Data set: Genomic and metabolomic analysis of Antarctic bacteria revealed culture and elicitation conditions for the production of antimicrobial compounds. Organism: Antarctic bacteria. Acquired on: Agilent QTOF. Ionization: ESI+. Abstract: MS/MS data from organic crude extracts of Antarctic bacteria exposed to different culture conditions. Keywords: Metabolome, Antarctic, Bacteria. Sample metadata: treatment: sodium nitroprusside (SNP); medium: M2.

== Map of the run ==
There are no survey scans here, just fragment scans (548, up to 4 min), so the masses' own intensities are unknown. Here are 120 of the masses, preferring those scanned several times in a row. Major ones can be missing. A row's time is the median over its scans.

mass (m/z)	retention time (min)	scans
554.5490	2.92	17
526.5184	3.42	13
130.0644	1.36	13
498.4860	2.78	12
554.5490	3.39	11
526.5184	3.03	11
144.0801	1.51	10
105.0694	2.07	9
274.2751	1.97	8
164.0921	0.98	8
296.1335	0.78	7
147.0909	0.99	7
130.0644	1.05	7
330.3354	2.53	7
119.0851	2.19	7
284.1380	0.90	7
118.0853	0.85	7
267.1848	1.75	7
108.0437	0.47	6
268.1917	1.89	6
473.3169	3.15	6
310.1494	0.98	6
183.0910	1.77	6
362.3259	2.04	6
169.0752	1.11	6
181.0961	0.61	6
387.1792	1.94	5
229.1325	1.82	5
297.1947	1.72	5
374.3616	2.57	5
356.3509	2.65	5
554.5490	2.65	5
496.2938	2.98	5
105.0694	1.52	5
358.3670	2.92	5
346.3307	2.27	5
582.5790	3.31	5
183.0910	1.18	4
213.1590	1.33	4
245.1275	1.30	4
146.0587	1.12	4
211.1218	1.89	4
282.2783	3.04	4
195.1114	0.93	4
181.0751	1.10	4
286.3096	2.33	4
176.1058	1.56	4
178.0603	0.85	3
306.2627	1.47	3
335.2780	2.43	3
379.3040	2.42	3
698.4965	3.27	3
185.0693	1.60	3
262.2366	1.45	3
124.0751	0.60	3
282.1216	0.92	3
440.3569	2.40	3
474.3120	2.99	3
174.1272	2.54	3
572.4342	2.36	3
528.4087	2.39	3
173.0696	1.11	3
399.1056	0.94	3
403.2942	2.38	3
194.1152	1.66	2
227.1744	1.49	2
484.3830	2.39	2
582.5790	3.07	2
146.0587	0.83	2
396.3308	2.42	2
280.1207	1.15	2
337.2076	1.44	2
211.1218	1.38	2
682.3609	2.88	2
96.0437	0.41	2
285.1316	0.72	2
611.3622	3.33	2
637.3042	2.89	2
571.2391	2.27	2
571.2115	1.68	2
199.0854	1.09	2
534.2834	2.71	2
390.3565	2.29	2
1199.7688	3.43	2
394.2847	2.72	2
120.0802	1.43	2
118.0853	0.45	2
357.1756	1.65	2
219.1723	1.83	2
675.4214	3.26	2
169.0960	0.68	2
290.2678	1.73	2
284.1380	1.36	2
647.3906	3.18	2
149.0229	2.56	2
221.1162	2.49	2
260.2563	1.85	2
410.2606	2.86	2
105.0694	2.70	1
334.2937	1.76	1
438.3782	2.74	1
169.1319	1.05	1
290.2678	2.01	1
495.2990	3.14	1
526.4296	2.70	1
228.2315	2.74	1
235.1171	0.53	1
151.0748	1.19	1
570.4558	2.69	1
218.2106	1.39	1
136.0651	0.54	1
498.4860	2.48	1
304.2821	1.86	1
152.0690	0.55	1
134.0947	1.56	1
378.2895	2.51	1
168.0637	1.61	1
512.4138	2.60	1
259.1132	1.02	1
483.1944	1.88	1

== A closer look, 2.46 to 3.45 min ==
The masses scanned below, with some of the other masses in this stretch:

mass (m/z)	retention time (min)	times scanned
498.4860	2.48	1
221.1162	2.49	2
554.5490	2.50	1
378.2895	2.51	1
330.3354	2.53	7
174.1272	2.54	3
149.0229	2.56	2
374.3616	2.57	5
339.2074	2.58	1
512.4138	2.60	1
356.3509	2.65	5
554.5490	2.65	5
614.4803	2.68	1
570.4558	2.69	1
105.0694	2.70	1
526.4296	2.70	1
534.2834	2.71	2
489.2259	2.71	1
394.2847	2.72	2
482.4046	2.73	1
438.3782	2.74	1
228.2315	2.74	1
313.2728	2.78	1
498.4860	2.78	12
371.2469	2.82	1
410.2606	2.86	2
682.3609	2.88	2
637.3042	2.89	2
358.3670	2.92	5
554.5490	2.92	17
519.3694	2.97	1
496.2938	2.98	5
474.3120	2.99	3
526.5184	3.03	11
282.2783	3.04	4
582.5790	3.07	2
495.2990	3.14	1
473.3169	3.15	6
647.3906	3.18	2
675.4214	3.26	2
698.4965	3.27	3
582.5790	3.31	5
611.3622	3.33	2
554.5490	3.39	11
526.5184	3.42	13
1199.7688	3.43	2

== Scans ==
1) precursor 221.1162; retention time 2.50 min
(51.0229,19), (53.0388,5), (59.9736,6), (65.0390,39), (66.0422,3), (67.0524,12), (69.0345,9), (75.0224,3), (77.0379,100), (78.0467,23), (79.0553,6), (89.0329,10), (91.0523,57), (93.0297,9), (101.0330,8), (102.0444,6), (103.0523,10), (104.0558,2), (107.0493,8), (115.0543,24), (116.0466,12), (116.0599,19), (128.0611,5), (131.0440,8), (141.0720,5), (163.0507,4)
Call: Ion C13H17O3+, likely [M+H]+ of C13H16O3; structure open. Confidence 0.93.
Peak assignments:
51.0229: C4H3+
53.0388: C4H5+
65.0390: C5H5+
67.0524: C5H7+
69.0345: C4H5O+
77.0379: C6H5+
79.0553: C6H7+
91.0523: C7H7+
103.0523: C8H7+
107.0493: C7H7O+
115.0543: C9H7+

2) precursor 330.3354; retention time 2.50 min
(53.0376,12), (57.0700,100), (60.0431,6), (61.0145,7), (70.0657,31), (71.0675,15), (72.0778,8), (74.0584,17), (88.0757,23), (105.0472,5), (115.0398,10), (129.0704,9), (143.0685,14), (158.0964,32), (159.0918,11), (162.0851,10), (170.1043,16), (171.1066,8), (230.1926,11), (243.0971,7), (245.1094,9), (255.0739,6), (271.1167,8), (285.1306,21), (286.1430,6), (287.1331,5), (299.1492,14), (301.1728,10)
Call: Ion C20H44NO2+, likely [M+H]+ of C20H43NO2; structure open. Confidence 0.82.
Chance of each structure:
20% 2-[hexadecyl(2-hydroxyethyl)amino]ethanol, CCCCCCCCCCCCCCCCN(CCO)CCO as [M+H]+
8% eicosanoate, CCCCCCCCCCCCCCCCCCCC(=O)O as [M+NH4]+
72% other
Peak assignments:
53.0376: C4H5+
57.0700: C4H9+
60.0431: C2H6NO+
70.0657: C4H8N+
74.0584: C3H8NO+
88.0757: C4H10NO+

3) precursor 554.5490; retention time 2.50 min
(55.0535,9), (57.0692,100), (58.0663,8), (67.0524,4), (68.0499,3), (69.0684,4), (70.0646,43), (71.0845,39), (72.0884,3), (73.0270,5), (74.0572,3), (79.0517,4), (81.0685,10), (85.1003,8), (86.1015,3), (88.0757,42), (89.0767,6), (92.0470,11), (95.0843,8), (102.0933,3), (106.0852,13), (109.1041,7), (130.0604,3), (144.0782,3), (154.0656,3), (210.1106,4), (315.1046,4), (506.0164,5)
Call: Ion formula probably C35H72NO3+. Confidence 0.88.
Peak assignments:
55.0535: C4H7+
57.0692: C4H9+
71.0845: C5H11+
73.0270: C3H5O2+
81.0685: C6H9+
85.1003: C6H13+
95.0843: C7H11+

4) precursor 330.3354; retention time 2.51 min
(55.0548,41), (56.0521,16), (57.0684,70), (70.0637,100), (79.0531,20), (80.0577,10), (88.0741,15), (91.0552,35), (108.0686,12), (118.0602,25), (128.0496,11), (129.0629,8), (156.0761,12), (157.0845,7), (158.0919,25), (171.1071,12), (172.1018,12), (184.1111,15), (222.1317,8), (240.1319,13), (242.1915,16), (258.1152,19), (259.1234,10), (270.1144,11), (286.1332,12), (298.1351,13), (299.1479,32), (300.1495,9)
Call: Ion formula probably C20H44NO2+.

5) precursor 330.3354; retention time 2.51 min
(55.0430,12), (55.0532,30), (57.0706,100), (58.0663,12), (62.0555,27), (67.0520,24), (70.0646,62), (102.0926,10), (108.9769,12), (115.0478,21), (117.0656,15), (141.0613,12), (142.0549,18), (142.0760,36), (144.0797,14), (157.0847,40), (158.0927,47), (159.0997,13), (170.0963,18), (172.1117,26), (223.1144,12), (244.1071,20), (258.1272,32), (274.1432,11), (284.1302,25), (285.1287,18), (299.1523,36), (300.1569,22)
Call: Ion formula probably C20H44NO2+. Some main peaks are unassigned, so the spectrum may be mixed.

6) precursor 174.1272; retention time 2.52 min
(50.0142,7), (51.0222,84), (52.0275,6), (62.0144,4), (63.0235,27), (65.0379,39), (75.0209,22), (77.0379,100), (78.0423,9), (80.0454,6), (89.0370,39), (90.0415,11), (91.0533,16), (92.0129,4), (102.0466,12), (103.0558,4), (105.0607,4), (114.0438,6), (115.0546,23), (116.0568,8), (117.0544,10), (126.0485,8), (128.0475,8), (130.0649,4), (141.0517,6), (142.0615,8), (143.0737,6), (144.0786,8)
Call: Ion formula C12H16N+; adduct and structure open. Confidence 1.00.
Peak assignments:
51.0222: C4H3+
63.0235: C5H3+
65.0379: C5H5+
77.0379: C6H5+ (C6H11N lost)
89.0370: C7H5+ (C5H11N lost)
91.0533: C7H7+ (C5H9N lost)
115.0546: C9H7+ (C3H9N lost)
130.0649: C9H8N+ (C3H8 lost)

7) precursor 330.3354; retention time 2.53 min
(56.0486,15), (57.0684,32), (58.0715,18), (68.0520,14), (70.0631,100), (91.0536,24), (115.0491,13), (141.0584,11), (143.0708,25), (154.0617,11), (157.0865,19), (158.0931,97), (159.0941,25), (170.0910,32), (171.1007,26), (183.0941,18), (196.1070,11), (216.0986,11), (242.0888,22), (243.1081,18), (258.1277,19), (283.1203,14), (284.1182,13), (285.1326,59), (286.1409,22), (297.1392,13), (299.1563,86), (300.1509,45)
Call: Ion formula C20H44NO2+; adduct and structure open. A better scan would help confirm this. Some main peaks are unassigned, so the spectrum may be mixed.

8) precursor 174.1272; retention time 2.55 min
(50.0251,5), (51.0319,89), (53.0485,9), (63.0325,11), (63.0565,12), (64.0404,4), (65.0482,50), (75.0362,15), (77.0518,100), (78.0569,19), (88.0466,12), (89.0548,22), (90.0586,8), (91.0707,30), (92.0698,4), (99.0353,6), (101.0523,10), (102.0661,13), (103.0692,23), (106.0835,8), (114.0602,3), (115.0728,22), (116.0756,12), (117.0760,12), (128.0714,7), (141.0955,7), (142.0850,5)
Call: Ion formula C12H16N+; adduct and structure open. A better scan would help confirm this. Some main peaks are unassigned, so the spectrum may be mixed.

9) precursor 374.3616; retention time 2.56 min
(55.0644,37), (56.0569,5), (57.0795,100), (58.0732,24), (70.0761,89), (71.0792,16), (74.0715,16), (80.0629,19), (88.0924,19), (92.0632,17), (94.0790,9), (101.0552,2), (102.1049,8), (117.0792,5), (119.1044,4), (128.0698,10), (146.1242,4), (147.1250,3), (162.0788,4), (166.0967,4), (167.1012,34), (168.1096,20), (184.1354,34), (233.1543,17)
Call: Ion formula probably C22H48NO3+. Another ion of the same compound would help confirm this. Some main peaks are unassigned, so the spectrum may be mixed.

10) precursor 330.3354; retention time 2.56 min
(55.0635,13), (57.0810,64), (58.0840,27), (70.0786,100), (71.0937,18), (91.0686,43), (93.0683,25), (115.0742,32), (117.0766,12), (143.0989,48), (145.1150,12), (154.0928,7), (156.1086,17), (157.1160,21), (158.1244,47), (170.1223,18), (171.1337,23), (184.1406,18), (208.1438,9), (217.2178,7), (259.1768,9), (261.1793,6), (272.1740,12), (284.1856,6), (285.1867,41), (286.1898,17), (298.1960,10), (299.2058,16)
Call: Ion formula probably C20H44NO2+. Some main peaks are unassigned, so the spectrum may be mixed.

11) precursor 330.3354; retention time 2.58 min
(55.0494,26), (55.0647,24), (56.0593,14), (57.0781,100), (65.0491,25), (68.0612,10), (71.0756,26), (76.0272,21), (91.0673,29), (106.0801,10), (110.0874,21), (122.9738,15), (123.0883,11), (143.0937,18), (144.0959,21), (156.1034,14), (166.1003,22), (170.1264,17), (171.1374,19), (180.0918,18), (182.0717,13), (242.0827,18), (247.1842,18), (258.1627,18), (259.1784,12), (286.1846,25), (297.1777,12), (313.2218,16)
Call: Ion formula probably C20H44NO2+. A better scan would help confirm this. Some main peaks are unassigned, so the spectrum may be mixed.

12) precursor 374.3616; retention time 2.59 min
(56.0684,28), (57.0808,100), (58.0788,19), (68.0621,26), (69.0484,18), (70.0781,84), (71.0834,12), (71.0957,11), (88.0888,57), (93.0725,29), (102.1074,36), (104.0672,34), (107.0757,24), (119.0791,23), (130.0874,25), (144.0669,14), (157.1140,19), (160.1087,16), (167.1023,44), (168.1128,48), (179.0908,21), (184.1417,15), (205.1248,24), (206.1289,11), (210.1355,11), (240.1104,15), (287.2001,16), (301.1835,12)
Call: Ion formula probably C22H48NO3+. Another ion of the same compound would help confirm this. Some main peaks are unassigned, so the spectrum may be mixed.

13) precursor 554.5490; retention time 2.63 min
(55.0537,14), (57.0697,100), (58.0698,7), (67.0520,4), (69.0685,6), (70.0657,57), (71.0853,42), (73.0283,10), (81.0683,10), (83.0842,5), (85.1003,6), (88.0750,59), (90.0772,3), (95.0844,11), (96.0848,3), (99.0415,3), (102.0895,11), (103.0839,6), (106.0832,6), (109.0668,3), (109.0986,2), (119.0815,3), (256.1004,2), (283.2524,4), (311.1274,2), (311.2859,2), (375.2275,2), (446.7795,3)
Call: Ion formula probably C35H72NO3+. Confidence 0.88.
Peak assignments:
55.0537: C4H7+
57.0697: C4H9+
69.0685: C5H9+
71.0853: C5H11+
73.0283: C3H5O2+
81.0683: C6H9+
83.0842: C6H11+
85.1003: C6H13+
95.0844: C7H11+

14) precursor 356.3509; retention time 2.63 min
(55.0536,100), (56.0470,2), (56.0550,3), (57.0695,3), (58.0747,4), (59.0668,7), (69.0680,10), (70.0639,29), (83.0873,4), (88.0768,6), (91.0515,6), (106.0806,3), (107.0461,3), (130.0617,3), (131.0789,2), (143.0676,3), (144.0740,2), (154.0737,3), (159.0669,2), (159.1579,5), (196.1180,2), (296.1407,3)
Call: Ion formula C22H46NO2+; adduct and structure open. A better scan would help confirm this. Confidence 0.94.
Peak assignments:
55.0536: C4H7+
69.0680: C5H9+
70.0639: C4H8N+
88.0768: C4H10NO+

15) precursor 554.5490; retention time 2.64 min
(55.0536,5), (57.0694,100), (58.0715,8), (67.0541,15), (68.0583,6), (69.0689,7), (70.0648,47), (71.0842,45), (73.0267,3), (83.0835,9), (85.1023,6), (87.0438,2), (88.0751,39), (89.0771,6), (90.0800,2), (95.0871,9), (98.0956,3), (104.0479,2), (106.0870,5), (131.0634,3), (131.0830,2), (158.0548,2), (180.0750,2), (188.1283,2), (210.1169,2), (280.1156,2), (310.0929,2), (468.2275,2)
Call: Ion formula probably C35H72NO3+. Confidence 0.88.
Peak assignments:
55.0536: C4H7+
57.0694: C4H9+
67.0541: C5H7+
69.0689: C5H9+
71.0842: C5H11+
85.1023: C6H13+

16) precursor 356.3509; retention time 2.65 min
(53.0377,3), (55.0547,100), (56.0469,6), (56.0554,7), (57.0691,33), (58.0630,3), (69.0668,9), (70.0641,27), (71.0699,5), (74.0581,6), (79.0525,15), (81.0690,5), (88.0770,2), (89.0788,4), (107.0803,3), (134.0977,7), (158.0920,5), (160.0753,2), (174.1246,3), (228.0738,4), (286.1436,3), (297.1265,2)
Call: [M+H]+ of C22H45NO2; probably n-oleyldiethanolamine, CCCCCCCCC=CCCCCCCCCN(CCO)CCO or a near isomer. Confidence 0.72.
Peak assignments:
55.0547: C4H7+
57.0691: C4H9+
70.0641: C4H8N+
79.0525: C6H7+
81.0690: C6H9+

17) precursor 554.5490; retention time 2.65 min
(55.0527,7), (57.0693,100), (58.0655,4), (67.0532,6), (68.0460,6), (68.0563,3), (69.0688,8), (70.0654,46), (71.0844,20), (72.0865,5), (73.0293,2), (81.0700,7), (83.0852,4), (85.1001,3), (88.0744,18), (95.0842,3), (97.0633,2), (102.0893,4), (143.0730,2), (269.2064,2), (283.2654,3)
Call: Ion formula probably C35H72NO3+. Confidence 0.88.
Peak assignments:
55.0527: C4H7+
57.0693: C4H9+
67.0532: C5H7+
69.0688: C5H9+
71.0844: C5H11+
81.0700: C6H9+

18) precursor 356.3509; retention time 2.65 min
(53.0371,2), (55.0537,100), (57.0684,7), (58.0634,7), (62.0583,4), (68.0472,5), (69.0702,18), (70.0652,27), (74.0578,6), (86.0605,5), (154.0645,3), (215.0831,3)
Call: [M+H]+ of C22H45NO2; probably n-oleyldiethanolamine, CCCCCCCCC=CCCCCCCCCN(CCO)CCO or a near isomer. Confidence 0.73.
Peak assignments:
55.0537: C4H7+
57.0684: C4H9+
58.0634: C3H8N+
69.0702: C5H9+
70.0652: C4H8N+
86.0605: C4H8NO+

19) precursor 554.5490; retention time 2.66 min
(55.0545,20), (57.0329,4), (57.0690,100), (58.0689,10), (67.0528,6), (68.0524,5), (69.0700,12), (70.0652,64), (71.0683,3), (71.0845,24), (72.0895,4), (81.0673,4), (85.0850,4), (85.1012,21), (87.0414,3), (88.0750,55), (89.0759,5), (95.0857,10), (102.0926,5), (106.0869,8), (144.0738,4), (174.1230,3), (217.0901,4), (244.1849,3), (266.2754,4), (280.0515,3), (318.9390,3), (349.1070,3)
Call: Ion formula probably C35H72NO3+. Confidence 0.88.
Peak assignments:
55.0545: C4H7+
57.0329: C3H5O+
57.0690: C4H9+
67.0528: C5H7+
69.0700: C5H9+
71.0845: C5H11+
85.1012: C6H13+
95.0857: C7H11+

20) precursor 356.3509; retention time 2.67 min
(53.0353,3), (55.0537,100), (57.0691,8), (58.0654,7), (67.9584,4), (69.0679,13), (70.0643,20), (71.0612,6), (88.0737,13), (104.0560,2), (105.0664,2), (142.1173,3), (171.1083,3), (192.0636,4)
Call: Ion formula C22H46NO2+; adduct and structure open. A better scan would help confirm this. Confidence 0.94.
Peak assignments:
55.0537: C4H7+
57.0691: C4H9+
58.0654: C3H8N+
70.0643: C4H8N+

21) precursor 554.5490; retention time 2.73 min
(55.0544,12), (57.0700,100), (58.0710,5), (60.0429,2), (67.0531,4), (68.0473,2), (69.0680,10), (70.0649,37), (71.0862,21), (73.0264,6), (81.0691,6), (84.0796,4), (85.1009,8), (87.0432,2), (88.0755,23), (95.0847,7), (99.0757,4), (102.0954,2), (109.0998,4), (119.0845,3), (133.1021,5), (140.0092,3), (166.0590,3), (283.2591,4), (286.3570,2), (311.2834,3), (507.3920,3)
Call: Ion formula probably C35H72NO3+. Confidence 0.88.
Peak assignments:
55.0544: C4H7+
57.0700: C4H9+
67.0531: C5H7+
69.0680: C5H9+
71.0862: C5H11+
81.0691: C6H9+
85.1009: C6H13+
95.0847: C7H11+
133.1021: C10H13+

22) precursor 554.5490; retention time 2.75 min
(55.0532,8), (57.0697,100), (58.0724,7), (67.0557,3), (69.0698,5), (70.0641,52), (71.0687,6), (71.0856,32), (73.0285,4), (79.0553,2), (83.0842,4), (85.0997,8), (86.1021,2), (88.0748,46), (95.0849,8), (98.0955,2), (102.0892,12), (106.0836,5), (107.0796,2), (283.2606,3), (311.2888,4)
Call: Ion formula probably C35H72NO3+. Confidence 0.88.
Peak assignments:
55.0532: C4H7+
57.0697: C4H9+
69.0698: C5H9+
71.0856: C5H11+
83.0842: C6H11+
85.0997: C6H13+
95.0849: C7H11+

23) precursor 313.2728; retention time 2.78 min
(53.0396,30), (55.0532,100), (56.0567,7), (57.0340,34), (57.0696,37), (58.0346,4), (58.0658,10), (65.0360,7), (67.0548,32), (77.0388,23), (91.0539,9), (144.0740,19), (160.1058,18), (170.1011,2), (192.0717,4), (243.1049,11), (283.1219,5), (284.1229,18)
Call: Ion formula C19H37O3+; adduct and structure open. Confidence 1.00.
Chance of each structure for C19H36O3 [M+H]+:
9% Glycidyl Palmitate, CCCCCCCCCCCCCCCC(=O)OCC1CO1
91% other
Peak assignments:
53.0396: C4H5+
55.0532: C4H7+
57.0340: C3H5O+
57.0696: C4H9+
67.0548: C5H7+
77.0388: C6H5+
91.0539: C7H7+

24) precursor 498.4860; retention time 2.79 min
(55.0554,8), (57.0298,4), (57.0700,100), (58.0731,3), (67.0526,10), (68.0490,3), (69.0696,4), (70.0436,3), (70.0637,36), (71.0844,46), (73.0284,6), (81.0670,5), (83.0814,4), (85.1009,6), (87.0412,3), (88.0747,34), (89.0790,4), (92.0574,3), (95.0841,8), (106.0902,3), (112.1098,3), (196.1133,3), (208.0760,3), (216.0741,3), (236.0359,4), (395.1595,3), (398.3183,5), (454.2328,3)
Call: Ion formula C31H64NO3+; adduct and structure open. Confidence 0.93.
Peak assignments:
55.0554: C4H7+
57.0700: C4H9+
67.0526: C5H7+
71.0844: C5H11+
73.0284: C3H5O2+
85.1009: C6H13+
95.0841: C7H11+

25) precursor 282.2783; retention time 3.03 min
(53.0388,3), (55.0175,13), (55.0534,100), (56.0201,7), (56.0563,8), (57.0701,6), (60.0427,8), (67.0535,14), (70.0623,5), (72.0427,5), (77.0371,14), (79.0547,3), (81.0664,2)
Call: Ion formula C18H36NO+; adduct and structure open. Confidence 1.00. Class: Fatty Acyls. Possibly formed in the source.
Peak assignments:
55.0175: C3H3O+
55.0534: C4H7+
57.0701: C4H9+
60.0427: C2H6NO+
67.0535: C5H7+
72.0427: C3H6NO+
77.0371: C6H5+

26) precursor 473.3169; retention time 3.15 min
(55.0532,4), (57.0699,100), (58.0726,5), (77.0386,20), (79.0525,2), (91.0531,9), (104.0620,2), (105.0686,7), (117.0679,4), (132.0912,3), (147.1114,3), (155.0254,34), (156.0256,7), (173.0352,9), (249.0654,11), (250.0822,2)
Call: Ion formula C29H46O3P+; adduct and structure open. Confidence 0.98. Class: Benzene and substituted derivatives.
Peak assignments:
57.0699: C4H9+
77.0386: C6H5+
91.0531: C7H7+
105.0686: C8H9+
117.0679: C9H9+
173.0352: C7H10O3P+
249.0654: C13H14O3P+

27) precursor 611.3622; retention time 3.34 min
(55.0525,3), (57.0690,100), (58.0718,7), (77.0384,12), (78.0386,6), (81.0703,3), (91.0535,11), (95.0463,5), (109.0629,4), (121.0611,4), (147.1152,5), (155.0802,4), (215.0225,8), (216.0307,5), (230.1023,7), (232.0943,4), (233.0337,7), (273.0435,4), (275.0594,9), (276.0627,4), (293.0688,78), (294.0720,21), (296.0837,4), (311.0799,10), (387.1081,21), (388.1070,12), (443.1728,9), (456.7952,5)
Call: Ion C40H52O3P+, likely [M+H]+ of C40H51O3P; structure open. Confidence 0.95. Class: Benzene and substituted derivatives.
Chance of each structure for C40H51O3P [M+H]+:
7% CC(C)(C)c1ccc(OP(=O)(Oc2ccc(C(C)(C)C)cc2C(C)(C)C)c2ccc(-c3ccccc3)cc2)c(C(C)(C)C)c1
5% CC(C)(C)c1ccc(OP(Oc2ccccc2-c2ccccc2)Oc2ccc(C(C)(C)C)cc2C(C)(C)C)c(C(C)(C)C)c1 (in silico)
3% CC(C)(C)c1ccc(OP(Oc2ccc(-c3ccccc3)cc2)Oc2ccc(C(C)(C)C)cc2C(C)(C)C)c(C(C)(C)C)c1 (in silico)
85% other
Peak assignments:
57.0690: C4H9+
77.0384: C6H5+
91.0535: C7H7+
147.1152: C11H15+
233.0337: C12H10O3P+
311.0799: C18H16O3P+
443.1728: C28H28O3P+

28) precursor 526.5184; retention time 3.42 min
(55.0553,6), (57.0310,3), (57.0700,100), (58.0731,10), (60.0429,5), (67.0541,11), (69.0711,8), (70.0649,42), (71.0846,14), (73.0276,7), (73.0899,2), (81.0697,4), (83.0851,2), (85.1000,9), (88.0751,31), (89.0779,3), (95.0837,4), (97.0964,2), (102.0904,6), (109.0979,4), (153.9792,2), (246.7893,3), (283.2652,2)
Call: Ion formula C33H68NO3+; adduct and structure open. Confidence 0.96.
Peak assignments:
55.0553: C4H7+
57.0700: C4H9+
67.0541: C5H7+
69.0711: C5H9+
71.0846: C5H11+
73.0276: C3H5O2+
85.1000: C6H13+

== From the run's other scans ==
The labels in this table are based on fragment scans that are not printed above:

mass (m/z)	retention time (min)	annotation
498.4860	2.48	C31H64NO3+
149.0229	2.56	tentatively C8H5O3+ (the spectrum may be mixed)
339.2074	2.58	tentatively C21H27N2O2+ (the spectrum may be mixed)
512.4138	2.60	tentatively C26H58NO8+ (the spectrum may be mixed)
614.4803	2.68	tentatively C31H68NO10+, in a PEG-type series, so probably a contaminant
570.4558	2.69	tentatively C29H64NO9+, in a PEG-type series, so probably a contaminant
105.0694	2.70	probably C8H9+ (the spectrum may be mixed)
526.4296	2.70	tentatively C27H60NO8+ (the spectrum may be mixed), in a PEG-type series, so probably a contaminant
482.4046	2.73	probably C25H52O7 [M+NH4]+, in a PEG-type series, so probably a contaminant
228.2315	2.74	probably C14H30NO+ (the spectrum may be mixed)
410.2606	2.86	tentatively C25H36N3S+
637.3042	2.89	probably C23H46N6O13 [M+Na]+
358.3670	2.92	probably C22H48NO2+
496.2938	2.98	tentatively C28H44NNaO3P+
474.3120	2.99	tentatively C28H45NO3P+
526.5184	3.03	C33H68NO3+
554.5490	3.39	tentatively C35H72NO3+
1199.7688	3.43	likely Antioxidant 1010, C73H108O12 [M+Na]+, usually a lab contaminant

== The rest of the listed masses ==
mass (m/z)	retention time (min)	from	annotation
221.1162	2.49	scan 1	probably C13H16O3 [M+H]+
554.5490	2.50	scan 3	tentatively C35H72NO3+
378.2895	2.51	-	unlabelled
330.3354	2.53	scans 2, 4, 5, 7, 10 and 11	probably C20H43NO2 [M+H]+
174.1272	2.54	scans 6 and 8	C12H16N+
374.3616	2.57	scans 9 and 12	tentatively C22H48NO3+ (the spectrum may be mixed)
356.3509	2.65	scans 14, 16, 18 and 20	likely n-oleyldiethanolamine or an isomer, C22H45NO2 [M+H]+, usually a lab contaminant
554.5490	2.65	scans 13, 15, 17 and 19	tentatively C35H72NO3+
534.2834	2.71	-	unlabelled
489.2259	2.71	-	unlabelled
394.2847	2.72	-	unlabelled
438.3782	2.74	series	probably a PEG-type polymer or detergent, one of a series with steps of C2H4O
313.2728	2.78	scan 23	C19H37O3+
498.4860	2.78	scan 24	C31H64NO3+
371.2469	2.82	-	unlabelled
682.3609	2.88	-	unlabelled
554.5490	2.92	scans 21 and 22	tentatively C35H72NO3+
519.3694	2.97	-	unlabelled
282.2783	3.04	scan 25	C18H36NO+
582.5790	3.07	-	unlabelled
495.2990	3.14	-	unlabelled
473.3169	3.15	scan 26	C29H46O3P+
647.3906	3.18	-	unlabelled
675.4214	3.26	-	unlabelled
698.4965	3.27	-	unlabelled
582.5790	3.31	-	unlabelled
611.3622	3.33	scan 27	probably C40H51O3P [M+H]+
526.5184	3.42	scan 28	C33H68NO3+